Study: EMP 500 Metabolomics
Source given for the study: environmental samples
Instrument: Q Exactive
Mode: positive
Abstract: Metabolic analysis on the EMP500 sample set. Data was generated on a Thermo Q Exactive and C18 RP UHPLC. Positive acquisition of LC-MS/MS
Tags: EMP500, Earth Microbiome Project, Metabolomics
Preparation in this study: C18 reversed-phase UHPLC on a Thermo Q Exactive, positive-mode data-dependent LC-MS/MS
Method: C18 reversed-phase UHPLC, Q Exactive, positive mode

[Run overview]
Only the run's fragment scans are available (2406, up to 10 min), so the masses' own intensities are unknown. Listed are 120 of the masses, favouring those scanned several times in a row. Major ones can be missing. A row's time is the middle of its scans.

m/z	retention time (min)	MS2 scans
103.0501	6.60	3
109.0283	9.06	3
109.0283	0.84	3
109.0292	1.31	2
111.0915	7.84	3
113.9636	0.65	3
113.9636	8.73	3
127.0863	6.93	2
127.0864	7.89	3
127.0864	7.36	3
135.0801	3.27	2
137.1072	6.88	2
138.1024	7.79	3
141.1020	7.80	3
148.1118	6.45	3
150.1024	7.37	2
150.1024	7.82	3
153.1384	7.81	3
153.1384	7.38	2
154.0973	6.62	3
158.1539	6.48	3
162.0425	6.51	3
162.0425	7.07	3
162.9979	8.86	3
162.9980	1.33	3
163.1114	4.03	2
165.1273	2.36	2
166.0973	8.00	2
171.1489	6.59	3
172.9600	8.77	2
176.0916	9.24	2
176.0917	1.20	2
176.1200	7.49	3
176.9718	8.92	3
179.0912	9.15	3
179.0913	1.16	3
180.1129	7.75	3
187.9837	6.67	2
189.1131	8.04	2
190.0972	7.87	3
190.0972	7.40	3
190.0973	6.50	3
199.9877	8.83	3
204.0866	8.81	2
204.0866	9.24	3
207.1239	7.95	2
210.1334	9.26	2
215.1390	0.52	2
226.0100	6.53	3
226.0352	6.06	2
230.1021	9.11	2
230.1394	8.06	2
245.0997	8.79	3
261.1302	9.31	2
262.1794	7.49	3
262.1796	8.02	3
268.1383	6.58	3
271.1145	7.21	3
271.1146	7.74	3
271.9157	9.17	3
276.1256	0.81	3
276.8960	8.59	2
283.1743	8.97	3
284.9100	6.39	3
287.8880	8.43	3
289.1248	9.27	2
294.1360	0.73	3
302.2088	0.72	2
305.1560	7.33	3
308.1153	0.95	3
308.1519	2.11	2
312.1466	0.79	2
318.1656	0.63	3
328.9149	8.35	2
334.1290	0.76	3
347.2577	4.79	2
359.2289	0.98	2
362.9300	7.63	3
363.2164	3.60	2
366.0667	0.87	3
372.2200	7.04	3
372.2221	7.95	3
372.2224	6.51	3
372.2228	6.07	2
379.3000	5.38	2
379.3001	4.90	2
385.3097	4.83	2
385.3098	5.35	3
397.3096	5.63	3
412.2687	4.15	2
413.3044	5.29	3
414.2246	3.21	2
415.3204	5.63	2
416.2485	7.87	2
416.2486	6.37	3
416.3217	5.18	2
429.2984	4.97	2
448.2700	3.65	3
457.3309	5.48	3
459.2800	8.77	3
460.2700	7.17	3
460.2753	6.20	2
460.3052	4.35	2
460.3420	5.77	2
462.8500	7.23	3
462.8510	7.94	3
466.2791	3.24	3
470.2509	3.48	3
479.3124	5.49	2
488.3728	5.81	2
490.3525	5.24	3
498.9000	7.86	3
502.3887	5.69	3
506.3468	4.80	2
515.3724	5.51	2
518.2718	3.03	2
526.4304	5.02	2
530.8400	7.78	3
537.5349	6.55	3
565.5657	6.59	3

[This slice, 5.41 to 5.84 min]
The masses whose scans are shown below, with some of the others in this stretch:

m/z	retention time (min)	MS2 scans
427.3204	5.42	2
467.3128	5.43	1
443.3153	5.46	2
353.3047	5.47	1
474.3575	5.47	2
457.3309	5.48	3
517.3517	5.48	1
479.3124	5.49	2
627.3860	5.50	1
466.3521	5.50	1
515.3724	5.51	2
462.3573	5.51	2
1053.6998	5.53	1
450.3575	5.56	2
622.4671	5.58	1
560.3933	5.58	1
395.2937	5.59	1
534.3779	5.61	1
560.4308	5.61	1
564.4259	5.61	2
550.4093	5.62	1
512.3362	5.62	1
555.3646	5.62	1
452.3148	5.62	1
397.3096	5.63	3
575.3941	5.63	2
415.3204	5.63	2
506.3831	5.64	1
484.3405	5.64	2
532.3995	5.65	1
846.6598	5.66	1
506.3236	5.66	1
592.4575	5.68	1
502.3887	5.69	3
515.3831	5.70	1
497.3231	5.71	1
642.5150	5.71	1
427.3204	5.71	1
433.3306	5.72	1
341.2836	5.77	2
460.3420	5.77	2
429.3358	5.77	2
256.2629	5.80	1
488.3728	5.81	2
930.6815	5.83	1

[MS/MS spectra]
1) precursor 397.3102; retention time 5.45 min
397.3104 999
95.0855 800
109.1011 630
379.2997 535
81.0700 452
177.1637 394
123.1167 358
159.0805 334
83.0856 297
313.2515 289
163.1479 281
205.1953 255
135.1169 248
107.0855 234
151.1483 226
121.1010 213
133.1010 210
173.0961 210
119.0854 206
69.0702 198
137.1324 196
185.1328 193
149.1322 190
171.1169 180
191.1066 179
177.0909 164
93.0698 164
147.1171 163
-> Ion formula C27H41O2+; adduct and structure open. Estimated probability 1.00.
Fragment ions:
- 397.3104 C27H41O2+ precursor
- 379.2997 C27H39O+ (loss of H2O)
- 313.2515 C22H33O+ (loss of C5H8O)
- 205.1953 C15H25+ (loss of C12H16O2)
- 191.1066 C12H15O2+
- 185.1328 C14H17+
- 177.1637 C13H21+
- 177.0909 C11H13O2+
- 173.0961 C12H13O+
- 171.1169 C13H15+
- 163.1479 C12H19+
- 159.0805 C11H11O+
- 151.1483 C11H19+
- 149.1322 C11H17+
- 147.1171 C11H15+
- 137.1324 C10H17+
- 135.1169 C10H15+
- 133.1010 C10H13+
- 123.1167 C9H15+
- 121.1010 C9H13+
- 119.0854 C9H11+
- 109.1011 C8H13+
- 107.0855 C8H11+
- 95.0855 C7H11+
- 93.0698 C7H9+
- 83.0856 C6H11+
- 81.0700 C6H9+
- 69.0702 C5H9+

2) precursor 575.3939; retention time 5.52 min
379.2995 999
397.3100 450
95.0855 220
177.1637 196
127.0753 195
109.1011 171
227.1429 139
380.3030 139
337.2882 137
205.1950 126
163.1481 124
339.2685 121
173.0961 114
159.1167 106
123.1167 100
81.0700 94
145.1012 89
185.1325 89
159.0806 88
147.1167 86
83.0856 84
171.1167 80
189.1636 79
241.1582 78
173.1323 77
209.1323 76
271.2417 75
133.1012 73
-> C34H55O7+; most likely C34H54O7 as [M+H]+. No structure assigned. Estimated probability 0.85.
Fragment ions:
- 397.3100 C27H41O2+ (loss of C7H14O5)
- 379.2995 C27H39O+ (loss of C7H16O6)
- 339.2685 C24H35O+
- 337.2882 C25H37+
- 271.2417 C20H31+
- 241.1582 C17H21O+
- 227.1429 C16H19O+
- 209.1323 C16H17+
- 205.1950 C15H25+
- 189.1636 C14H21+
- 185.1325 C14H17+
- 177.1637 C13H21+
- 173.1323 C13H17+
- 173.0961 C12H13O+
- 171.1167 C13H15+
- 163.1481 C12H19+
- 159.1167 C12H15+
- 159.0806 C11H11O+
- 147.1167 C11H15+
- 145.1012 C11H13+
- 133.1012 C10H13+
- 127.0753 C7H11O2+
- 123.1167 C9H15+
- 109.1011 C8H13+
- 95.0855 C7H11+
- 83.0856 C6H11+
- 81.0700 C6H9+

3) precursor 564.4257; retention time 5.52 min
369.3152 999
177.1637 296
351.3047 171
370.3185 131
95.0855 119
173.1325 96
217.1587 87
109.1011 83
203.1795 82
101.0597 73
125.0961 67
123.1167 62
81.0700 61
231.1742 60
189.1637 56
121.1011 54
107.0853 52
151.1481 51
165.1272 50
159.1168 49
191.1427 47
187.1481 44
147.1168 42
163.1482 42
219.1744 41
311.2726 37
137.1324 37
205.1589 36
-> C33H58NO6+; most likely C33H54O6 as [M+NH4]+. No structure assigned. Estimated probability 0.99.
Fragment ions:
- 369.3152 C26H41O+ (loss of C7H17NO5)
- 231.1742 C16H23O+
- 219.1744 C15H23O+
- 217.1587 C15H21O+
- 203.1795 C15H23+
- 191.1427 C13H19O+
- 189.1637 C14H21+
- 187.1481 C14H19+
- 177.1637 C13H21+
- 173.1325 C13H17+
- 165.1272 C11H17O+
- 163.1482 C12H19+
- 159.1168 C12H15+
- 151.1481 C11H19+
- 147.1168 C11H15+
- 125.0961 C8H13O+
- 123.1167 C9H15+
- 121.1011 C9H13+
- 109.1011 C8H13+
- 107.0853 C8H11+
- 101.0597 C5H9O2+
- 95.0855 C7H11+
- 81.0700 C6H9+

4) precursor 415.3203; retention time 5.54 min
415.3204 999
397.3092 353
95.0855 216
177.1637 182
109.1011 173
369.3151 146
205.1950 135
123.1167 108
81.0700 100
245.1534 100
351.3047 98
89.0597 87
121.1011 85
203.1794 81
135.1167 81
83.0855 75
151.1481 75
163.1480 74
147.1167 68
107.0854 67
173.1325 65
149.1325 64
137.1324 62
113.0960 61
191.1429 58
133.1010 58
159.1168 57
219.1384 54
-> Ion formula C27H43O3+; adduct and structure open. Estimated probability 1.00.
Fragment ions:
- 415.3204 C27H43O3+ precursor
- 397.3092 C27H41O2+ (loss of H2O)
- 369.3151 C26H41O+ (loss of CH2O2)
- 351.3047 C26H39+ (loss of CH2O2 + H2O)
- 245.1534 C16H21O2+ (loss of C11H22O)
- 219.1384 C14H19O2+ (loss of C13H24O)
- 205.1950 C15H25+
- 203.1794 C15H23+
- 191.1429 C13H19O+
- 177.1637 C13H21+
- 173.1325 C13H17+
- 163.1480 C12H19+
- 159.1168 C12H15+
- 151.1481 C11H19+
- 149.1325 C11H17+
- 147.1167 C11H15+
- 137.1324 C10H17+
- 135.1167 C10H15+
- 133.1010 C10H13+
- 123.1167 C9H15+
- 121.1011 C9H13+
- 113.0960 C7H13O+
- 109.1011 C8H13+
- 107.0854 C8H11+
- 95.0855 C7H11+
- 83.0855 C6H11+
- 81.0700 C6H9+

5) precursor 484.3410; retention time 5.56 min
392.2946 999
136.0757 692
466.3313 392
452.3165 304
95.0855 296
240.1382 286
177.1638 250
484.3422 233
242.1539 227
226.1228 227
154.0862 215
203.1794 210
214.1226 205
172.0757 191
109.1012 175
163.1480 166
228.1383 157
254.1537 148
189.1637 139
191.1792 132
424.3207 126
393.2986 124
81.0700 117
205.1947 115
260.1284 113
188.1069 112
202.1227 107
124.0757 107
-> Ion formula C30H46NO4+; adduct and structure open. Estimated probability 1.00.
Fragment ions:
- 484.3422 C30H46NO4+ precursor
- 466.3313 C30H44NO3+ (loss of H2O)
- 452.3165 C29H42NO3+ (loss of CH4O)
- 424.3207 C28H42NO2+ (loss of C2H4O2)
- 392.2946 C27H38NO+ (loss of C3H8O3)
- 260.1284 C15H18NO3+
- 254.1537 C17H20NO+
- 242.1539 C16H20NO+
- 240.1382 C16H18NO+
- 228.1383 C15H18NO+
- 226.1228 C15H16NO+
- 214.1226 C14H16NO+
- 205.1947 C15H25+
- 203.1794 C15H23+
- 202.1227 C13H16NO+
- 191.1792 C14H23+
- 189.1637 C14H21+
- 188.1069 C12H14NO+
- 177.1638 C13H21+
- 172.0757 C11H10NO+
- 163.1480 C12H19+
- 154.0862 C8H12NO2+
- 136.0757 C8H10NO+
- 124.0757 C7H10NO+
- 109.1012 C8H13+
- 95.0855 C7H11+
- 81.0700 C6H9+

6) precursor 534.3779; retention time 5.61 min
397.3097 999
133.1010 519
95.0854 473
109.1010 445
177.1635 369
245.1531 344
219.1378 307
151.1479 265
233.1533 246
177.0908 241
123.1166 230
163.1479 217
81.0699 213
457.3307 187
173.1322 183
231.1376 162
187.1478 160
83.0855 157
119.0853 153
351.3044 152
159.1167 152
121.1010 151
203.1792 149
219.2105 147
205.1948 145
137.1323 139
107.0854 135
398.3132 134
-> C31H52NO6+; most likely C31H48O6 as [M+NH4]+. No structure assigned. Estimated probability 0.99. Class: Prenol lipids.
Fragment ions:
- 457.3307 C29H45O4+ (loss of C2H7NO2)
- 397.3097 C27H41O2+ (loss of C4H11NO4)
- 351.3044 C26H39+ (loss of C5H13NO6)
- 245.1531 C16H21O2+
- 233.1533 C15H21O2+
- 231.1376 C15H19O2+
- 219.2105 C16H27+
- 219.1378 C14H19O2+
- 205.1948 C15H25+
- 203.1792 C15H23+
- 187.1478 C14H19+
- 177.1635 C13H21+
- 177.0908 C11H13O2+
- 173.1322 C13H17+
- 163.1479 C12H19+
- 159.1167 C12H15+
- 151.1479 C11H19+
- 137.1323 C10H17+
- 133.1010 C10H13+
- 123.1166 C9H15+
- 121.1010 C9H13+
- 119.0853 C9H11+
- 109.1010 C8H13+
- 107.0854 C8H11+
- 95.0854 C7H11+
- 83.0855 C6H11+
- 81.0699 C6H9+

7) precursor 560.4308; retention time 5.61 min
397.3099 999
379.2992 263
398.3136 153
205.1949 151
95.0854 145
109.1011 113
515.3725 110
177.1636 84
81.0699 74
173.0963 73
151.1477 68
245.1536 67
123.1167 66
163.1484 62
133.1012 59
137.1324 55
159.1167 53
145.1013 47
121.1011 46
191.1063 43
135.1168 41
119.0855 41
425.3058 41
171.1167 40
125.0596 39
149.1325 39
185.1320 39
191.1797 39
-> Ion formula probably C34H58NO5+. Another ion of the same compound would help confirm this. Estimated probability 0.57.
Fragment ions:
- 515.3725 C32H51O5+ (loss of C2H7N)
- 397.3099 C27H41O2+ (loss of C7H17NO3)
- 245.1536 C16H21O2+
- 205.1949 C15H25+
- 191.1063 C12H15O2+
- 177.1636 C13H21+
- 173.0963 C12H13O+
- 163.1484 C12H19+
- 159.1167 C12H15+
- 151.1477 C11H19+
- 145.1013 C11H13+
- 137.1324 C10H17+
- 135.1168 C10H15+
- 133.1012 C10H13+
- 123.1167 C9H15+
- 121.1011 C9H13+
- 119.0855 C9H11+
- 109.1011 C8H13+
- 95.0854 C7H11+
- 81.0699 C6H9+

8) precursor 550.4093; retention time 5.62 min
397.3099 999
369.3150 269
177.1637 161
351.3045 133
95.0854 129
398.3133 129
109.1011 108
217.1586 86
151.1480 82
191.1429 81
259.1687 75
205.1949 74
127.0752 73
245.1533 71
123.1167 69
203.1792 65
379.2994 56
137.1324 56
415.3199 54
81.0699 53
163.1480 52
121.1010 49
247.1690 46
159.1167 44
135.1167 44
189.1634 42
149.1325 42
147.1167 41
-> C32H56NO6+; most likely C32H52O6 as [M+NH4]+. No structure assigned. Much of the strong signal is not assigned to this ion.

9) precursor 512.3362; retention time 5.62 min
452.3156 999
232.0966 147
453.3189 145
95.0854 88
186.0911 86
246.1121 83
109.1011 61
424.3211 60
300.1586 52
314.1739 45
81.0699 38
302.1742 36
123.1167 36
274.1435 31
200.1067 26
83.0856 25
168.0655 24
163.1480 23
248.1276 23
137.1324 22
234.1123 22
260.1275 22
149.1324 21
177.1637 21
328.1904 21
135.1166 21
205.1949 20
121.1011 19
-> C31H46NO5+; most likely C31H45NO5 as [M+H]+. No structure assigned. Estimated probability 0.84.
Fragment ions:
- 452.3156 C29H42NO3+ (loss of C2H4O2)
- 424.3211 C28H42NO2+ (loss of C3H4O3)
- 314.1739 C19H24NO3+ (loss of C12H22O2)
- 300.1586 C18H22NO3+
- 246.1121 C14H16NO3+
- 232.0966 C13H14NO3+
- 186.0911 C12H12NO+
- 109.1011 C8H13+
- 95.0854 C7H11+

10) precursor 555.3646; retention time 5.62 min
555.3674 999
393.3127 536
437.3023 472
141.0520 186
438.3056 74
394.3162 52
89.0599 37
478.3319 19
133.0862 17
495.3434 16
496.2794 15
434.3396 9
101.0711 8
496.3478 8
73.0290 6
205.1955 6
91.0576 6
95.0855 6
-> Comes out with scan 8, and together they fit one molecule, C32H52O6, as [M+NH4]+ there and [M+Na]+ here. That would make the ion C32H52NaO6+.
Chance of each structure for C32H52O6 [M+Na]+:
- CCC(O)CC(=O)OC1CC2C3(C)CCC4C(C)(CC)CCCC4(C)C3CC(O)C2(C)C(C=O)C1C(C)=O 0.29
- CCC(O)CC(=O)OC1CC2C(C)(CC1C(C)=O)C(OC(C)=O)CC1C3(C)CCCC(C)(C)C3CCC21C (in silico) 0.03
- other 0.68
Fragment ions:
- 555.3674 C32H52NaO6+ precursor
- 437.3023 C27H42NaO3+ (loss of C5H10O3)
- 393.3127 C26H42NaO+ (loss of C6H10O5)
- 141.0520 C5H10NaO3+

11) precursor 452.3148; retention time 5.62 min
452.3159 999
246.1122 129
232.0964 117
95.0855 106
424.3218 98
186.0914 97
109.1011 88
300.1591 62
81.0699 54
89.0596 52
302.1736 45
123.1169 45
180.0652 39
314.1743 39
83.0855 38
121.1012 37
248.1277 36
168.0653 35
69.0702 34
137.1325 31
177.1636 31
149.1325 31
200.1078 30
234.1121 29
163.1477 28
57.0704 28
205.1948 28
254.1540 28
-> Ion formula C29H42NO3+; adduct and structure open. Estimated probability 0.98.
Fragment ions:
- 452.3159 C29H42NO3+ precursor
- 424.3218 C28H42NO2+ (loss of CO)
- 314.1743 C19H24NO3+ (loss of C10H18)
- 302.1736 C18H24NO3+ (loss of C11H18)
- 300.1591 C18H22NO3+ (loss of C11H20)
- 254.1540 C17H20NO+ (loss of C12H22O2)
- 248.1277 C14H18NO3+
- 246.1122 C14H16NO3+
- 234.1121 C13H16NO3+
- 232.0964 C13H14NO3+
- 205.1948 C15H25+
- 200.1078 C13H14NO+
- 186.0914 C12H12NO+
- 180.0652 C9H10NO3+
- 177.1636 C13H21+
- 168.0653 C8H10NO3+
- 163.1477 C12H19+
- 149.1325 C11H17+
- 137.1325 C10H17+
- 123.1169 C9H15+
- 121.1012 C9H13+
- 109.1011 C8H13+
- 95.0855 C7H11+
- 83.0855 C6H11+
- 81.0699 C6H9+
- 69.0702 C5H9+
- 57.0704 C4H9+

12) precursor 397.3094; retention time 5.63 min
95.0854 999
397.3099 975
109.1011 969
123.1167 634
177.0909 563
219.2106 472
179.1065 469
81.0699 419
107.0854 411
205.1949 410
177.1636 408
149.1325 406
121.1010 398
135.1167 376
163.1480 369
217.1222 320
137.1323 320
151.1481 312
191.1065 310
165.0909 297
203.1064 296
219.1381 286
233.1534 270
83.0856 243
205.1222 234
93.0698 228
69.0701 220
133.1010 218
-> Ion formula C27H41O2+; adduct and structure open. Estimated probability 1.00. Class: Prenol lipids.
Fragment ions:
- 397.3099 C27H41O2+ precursor
- 233.1534 C15H21O2+ (loss of C12H20)
- 219.2106 C16H27+ (loss of C11H14O2)
- 219.1381 C14H19O2+ (loss of C13H22)
- 217.1222 C14H17O2+ (loss of C13H24)
- 205.1949 C15H25+ (loss of C12H16O2)
- 205.1222 C13H17O2+ (loss of C14H24)
- 203.1064 C13H15O2+ (loss of C14H26)
- 191.1065 C12H15O2+
- 179.1065 C11H15O2+
- 177.1636 C13H21+
- 177.0909 C11H13O2+
- 165.0909 C10H13O2+
- 163.1480 C12H19+
- 151.1481 C11H19+
- 149.1325 C11H17+
- 137.1323 C10H17+
- 135.1167 C10H15+
- 133.1010 C10H13+
- 123.1167 C9H15+
- 121.1010 C9H13+
- 109.1011 C8H13+
- 107.0854 C8H11+
- 95.0854 C7H11+
- 93.0698 C7H9+
- 83.0856 C6H11+
- 81.0699 C6H9+
- 69.0701 C5H9+

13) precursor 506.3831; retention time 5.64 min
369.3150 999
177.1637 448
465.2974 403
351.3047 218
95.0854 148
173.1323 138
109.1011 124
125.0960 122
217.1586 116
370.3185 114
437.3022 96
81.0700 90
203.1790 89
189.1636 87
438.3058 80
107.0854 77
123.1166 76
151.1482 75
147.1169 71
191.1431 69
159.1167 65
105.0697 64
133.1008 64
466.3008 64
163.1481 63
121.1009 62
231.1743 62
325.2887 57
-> Ion formula probably C30H52NO5+. Estimated probability 0.70.
Fragment ions:
- 369.3150 C26H41O+ (loss of C4H11NO4)
- 325.2887 C24H37+ (loss of C6H15NO5)
- 231.1743 C16H23O+
- 217.1586 C15H21O+
- 203.1790 C15H23+
- 191.1431 C13H19O+
- 189.1636 C14H21+
- 177.1637 C13H21+
- 173.1323 C13H17+
- 163.1481 C12H19+
- 159.1167 C12H15+
- 151.1482 C11H19+
- 147.1169 C11H15+
- 133.1008 C10H13+
- 125.0960 C8H13O+
- 123.1166 C9H15+
- 121.1009 C9H13+
- 109.1011 C8H13+
- 107.0854 C8H11+
- 105.0697 C8H9+
- 95.0854 C7H11+
- 81.0700 C6H9+

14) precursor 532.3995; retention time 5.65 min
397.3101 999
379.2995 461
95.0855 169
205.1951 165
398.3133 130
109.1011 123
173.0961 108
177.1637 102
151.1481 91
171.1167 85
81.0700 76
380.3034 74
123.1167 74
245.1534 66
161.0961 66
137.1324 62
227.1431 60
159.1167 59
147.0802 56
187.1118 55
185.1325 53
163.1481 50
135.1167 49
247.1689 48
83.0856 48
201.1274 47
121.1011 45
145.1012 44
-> Ion formula probably C32H54NO5+. Estimated probability 0.60.
Fragment ions:
- 397.3101 C27H41O2+ (loss of C5H13NO3)
- 247.1689 C16H23O2+
- 245.1534 C16H21O2+
- 227.1431 C16H19O+
- 205.1951 C15H25+
- 201.1274 C14H17O+
- 187.1118 C13H15O+
- 185.1325 C14H17+
- 177.1637 C13H21+
- 173.0961 C12H13O+
- 171.1167 C13H15+
- 163.1481 C12H19+
- 161.0961 C11H13O+
- 159.1167 C12H15+
- 151.1481 C11H19+
- 147.0802 C10H11O+
- 145.1012 C11H13+
- 137.1324 C10H17+
- 135.1167 C10H15+
- 123.1167 C9H15+
- 121.1011 C9H13+
- 109.1011 C8H13+
- 95.0855 C7H11+
- 83.0856 C6H11+
- 81.0700 C6H9+

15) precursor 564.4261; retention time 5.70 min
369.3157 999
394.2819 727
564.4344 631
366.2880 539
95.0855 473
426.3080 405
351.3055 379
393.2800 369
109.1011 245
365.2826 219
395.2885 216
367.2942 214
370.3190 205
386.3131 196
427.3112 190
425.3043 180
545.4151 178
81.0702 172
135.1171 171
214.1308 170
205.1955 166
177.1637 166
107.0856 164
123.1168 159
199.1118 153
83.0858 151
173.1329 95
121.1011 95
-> Low-mass fragments fit 173.1329 C13H17+, 135.1171 C10H15+, 123.1168 C9H15+, 121.1011 C9H13+, 109.1011 C8H13+, 107.0856 C8H11+, 95.0855 C7H11+, 83.0858 C6H11+, 81.0702 C6H9+. No confident formula. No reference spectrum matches.

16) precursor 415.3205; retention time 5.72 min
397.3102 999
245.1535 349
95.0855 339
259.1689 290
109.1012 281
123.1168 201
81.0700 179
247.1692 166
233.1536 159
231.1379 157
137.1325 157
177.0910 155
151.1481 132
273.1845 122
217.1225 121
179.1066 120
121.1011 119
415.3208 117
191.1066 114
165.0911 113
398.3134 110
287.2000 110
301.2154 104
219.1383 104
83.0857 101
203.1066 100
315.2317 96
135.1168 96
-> Ion formula C27H43O3+; adduct and structure open. Estimated probability 1.00.
Fragment ions:
- 415.3208 C27H43O3+ precursor
- 397.3102 C27H41O2+ (loss of H2O)
- 315.2317 C21H31O2+ (loss of C6H12O)
- 301.2154 C20H29O2+ (loss of C7H14O)
- 287.2000 C19H27O2+ (loss of C8H16O)
- 273.1845 C18H25O2+ (loss of C9H18O)
- 259.1689 C17H23O2+ (loss of C10H20O)
- 247.1692 C16H23O2+ (loss of C11H20O)
- 245.1535 C16H21O2+ (loss of C11H22O)
- 233.1536 C15H21O2+ (loss of C12H22O)
- 231.1379 C15H19O2+ (loss of C12H24O)
- 219.1383 C14H19O2+ (loss of C13H24O)
- 217.1225 C14H17O2+ (loss of C13H26O)
- 203.1066 C13H15O2+
- 191.1066 C12H15O2+
- 179.1066 C11H15O2+
- 177.0910 C11H13O2+
- 165.0911 C10H13O2+
- 151.1481 C11H19+
- 137.1325 C10H17+
- 135.1168 C10H15+
- 123.1168 C9H15+
- 121.1011 C9H13+
- 109.1012 C8H13+
- 95.0855 C7H11+
- 83.0857 C6H11+
- 81.0700 C6H9+

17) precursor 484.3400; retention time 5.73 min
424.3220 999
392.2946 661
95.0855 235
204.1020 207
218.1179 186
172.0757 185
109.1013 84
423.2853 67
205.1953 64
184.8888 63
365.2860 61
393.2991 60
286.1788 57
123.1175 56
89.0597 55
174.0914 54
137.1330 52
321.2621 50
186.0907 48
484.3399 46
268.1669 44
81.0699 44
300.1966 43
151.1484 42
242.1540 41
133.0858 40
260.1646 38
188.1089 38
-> C30H46NO4+; most likely C30H45NO4 as [M+H]+. No structure assigned. Estimated probability 0.92.
Fragment ions:
- 484.3399 C30H46NO4+ precursor
- 424.3220 C28H42NO2+ (loss of C2H4O2)
- 392.2946 C27H38NO+ (loss of C3H8O3)
- 300.1966 C19H26NO2+ (loss of C11H20O2)
- 286.1788 C18H24NO2+ (loss of C12H22O2)
- 242.1540 C16H20NO+
- 218.1179 C13H16NO2+
- 205.1953 C15H25+
- 204.1020 C12H14NO2+
- 186.0907 C12H12NO+
- 174.0914 C11H12NO+
- 172.0757 C11H10NO+
- 151.1484 C11H19+
- 137.1330 C10H17+
- 123.1175 C9H15+
- 109.1013 C8H13+
- 95.0855 C7H11+
- 81.0699 C6H9+

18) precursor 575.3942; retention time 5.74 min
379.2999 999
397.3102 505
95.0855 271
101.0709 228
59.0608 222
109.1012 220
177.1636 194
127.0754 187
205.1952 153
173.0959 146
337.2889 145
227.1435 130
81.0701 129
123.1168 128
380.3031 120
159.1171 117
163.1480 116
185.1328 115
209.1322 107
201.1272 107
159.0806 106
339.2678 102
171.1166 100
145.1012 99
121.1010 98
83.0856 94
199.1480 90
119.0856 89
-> C34H55O7+; most likely C34H54O7 as [M+H]+. No structure assigned. Estimated probability 0.85.
Fragment ions:
- 397.3102 C27H41O2+ (loss of C7H14O5)
- 379.2999 C27H39O+ (loss of C7H16O6)
- 339.2678 C24H35O+
- 337.2889 C25H37+
- 227.1435 C16H19O+
- 209.1322 C16H17+
- 205.1952 C15H25+
- 201.1272 C14H17O+
- 199.1480 C15H19+
- 185.1328 C14H17+
- 177.1636 C13H21+
- 173.0959 C12H13O+
- 171.1166 C13H15+
- 163.1480 C12H19+
- 159.1171 C12H15+
- 159.0806 C11H11O+
- 145.1012 C11H13+
- 127.0754 C7H11O2+
- 123.1168 C9H15+
- 121.1010 C9H13+
- 119.0856 C9H11+
- 109.1012 C8H13+
- 95.0855 C7H11+
- 83.0856 C6H11+
- 81.0701 C6H9+

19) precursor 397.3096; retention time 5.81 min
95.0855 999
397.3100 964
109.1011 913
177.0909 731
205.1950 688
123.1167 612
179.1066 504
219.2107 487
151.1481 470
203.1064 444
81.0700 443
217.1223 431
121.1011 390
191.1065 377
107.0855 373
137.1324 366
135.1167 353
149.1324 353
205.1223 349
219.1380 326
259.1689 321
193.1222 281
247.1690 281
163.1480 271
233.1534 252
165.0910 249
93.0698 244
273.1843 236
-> Ion formula C27H41O2+; adduct and structure open. Estimated probability 1.00. Class: Prenol lipids.
Fragment ions:
- 397.3100 C27H41O2+ precursor
- 273.1843 C18H25O2+ (loss of C9H16)
- 259.1689 C17H23O2+ (loss of C10H18)
- 247.1690 C16H23O2+ (loss of C11H18)
- 233.1534 C15H21O2+ (loss of C12H20)
- 219.2107 C16H27+ (loss of C11H14O2)
- 219.1380 C14H19O2+ (loss of C13H22)
- 217.1223 C14H17O2+ (loss of C13H24)
- 205.1950 C15H25+ (loss of C12H16O2)
- 205.1223 C13H17O2+ (loss of C14H24)
- 203.1064 C13H15O2+ (loss of C14H26)
- 193.1222 C12H17O2+
- 191.1065 C12H15O2+
- 179.1066 C11H15O2+
- 177.0909 C11H13O2+
- 165.0910 C10H13O2+
- 163.1480 C12H19+
- 151.1481 C11H19+
- 149.1324 C11H17+
- 137.1324 C10H17+
- 135.1167 C10H15+
- 123.1167 C9H15+
- 121.1011 C9H13+
- 109.1011 C8H13+
- 107.0855 C8H11+
- 95.0855 C7H11+
- 93.0698 C7H9+
- 81.0700 C6H9+

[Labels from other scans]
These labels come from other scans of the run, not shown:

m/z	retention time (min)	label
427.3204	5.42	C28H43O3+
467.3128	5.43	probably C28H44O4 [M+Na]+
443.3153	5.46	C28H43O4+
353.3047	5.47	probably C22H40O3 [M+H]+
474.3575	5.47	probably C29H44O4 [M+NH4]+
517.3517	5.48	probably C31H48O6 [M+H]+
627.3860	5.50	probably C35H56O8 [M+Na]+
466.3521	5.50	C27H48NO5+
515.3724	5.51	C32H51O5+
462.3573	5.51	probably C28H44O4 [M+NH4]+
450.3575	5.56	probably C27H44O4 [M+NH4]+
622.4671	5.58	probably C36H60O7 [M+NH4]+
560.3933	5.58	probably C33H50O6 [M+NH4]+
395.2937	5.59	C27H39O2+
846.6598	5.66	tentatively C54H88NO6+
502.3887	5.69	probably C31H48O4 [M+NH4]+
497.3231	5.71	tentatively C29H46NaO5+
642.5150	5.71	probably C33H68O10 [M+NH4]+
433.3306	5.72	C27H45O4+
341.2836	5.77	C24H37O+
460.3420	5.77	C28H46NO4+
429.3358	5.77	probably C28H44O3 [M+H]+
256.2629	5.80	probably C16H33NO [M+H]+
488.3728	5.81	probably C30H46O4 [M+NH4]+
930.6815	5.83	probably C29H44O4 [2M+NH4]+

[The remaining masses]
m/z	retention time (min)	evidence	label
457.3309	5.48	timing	probably [M+H]+ of the molecule that gives 474.3575 (C29H44O4)
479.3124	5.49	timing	probably [M+Na]+ of the molecule that gives 474.3575 (C29H44O4)
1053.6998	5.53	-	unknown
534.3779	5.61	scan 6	probably C31H48O6 [M+NH4]+
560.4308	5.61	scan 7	tentatively C34H58NO5+
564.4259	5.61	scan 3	probably C33H54O6 [M+NH4]+
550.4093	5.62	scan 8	probably C32H52O6 [M+NH4]+ (the spectrum may be mixed)
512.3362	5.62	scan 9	probably C31H45NO5 [M+H]+
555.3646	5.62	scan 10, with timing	probably [M+Na]+ of the molecule that gives 550.4093 (C32H52O6)
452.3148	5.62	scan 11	C29H42NO3+
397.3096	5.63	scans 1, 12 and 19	C27H41O2+
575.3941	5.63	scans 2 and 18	probably C34H54O7 [M+H]+
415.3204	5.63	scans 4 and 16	C27H43O3+
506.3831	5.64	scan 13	tentatively C30H52NO5+
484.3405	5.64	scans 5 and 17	probably C30H45NO4 [M+H]+
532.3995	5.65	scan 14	tentatively C32H54NO5+
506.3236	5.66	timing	probably [M+Na]+ of the molecule that gives 484.3405 (C30H45NO4)
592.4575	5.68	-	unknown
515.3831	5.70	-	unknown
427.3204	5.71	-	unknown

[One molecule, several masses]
- At 5.47 min, 3 masses probably come from one molecule, C29H44O4: 474.3575 [M+NH4]+, 457.3309 [M+H]+ and 479.3124 [M+Na]+.
- At 5.62 min, 2 masses probably come from one molecule, C32H52O6: 550.4093 [M+NH4]+ and 555.3646 [M+Na]+.
- At 5.64 min, 2 masses probably come from one molecule, C30H45NO4: 484.3405 [M+H]+ and 506.3236 [M+Na]+.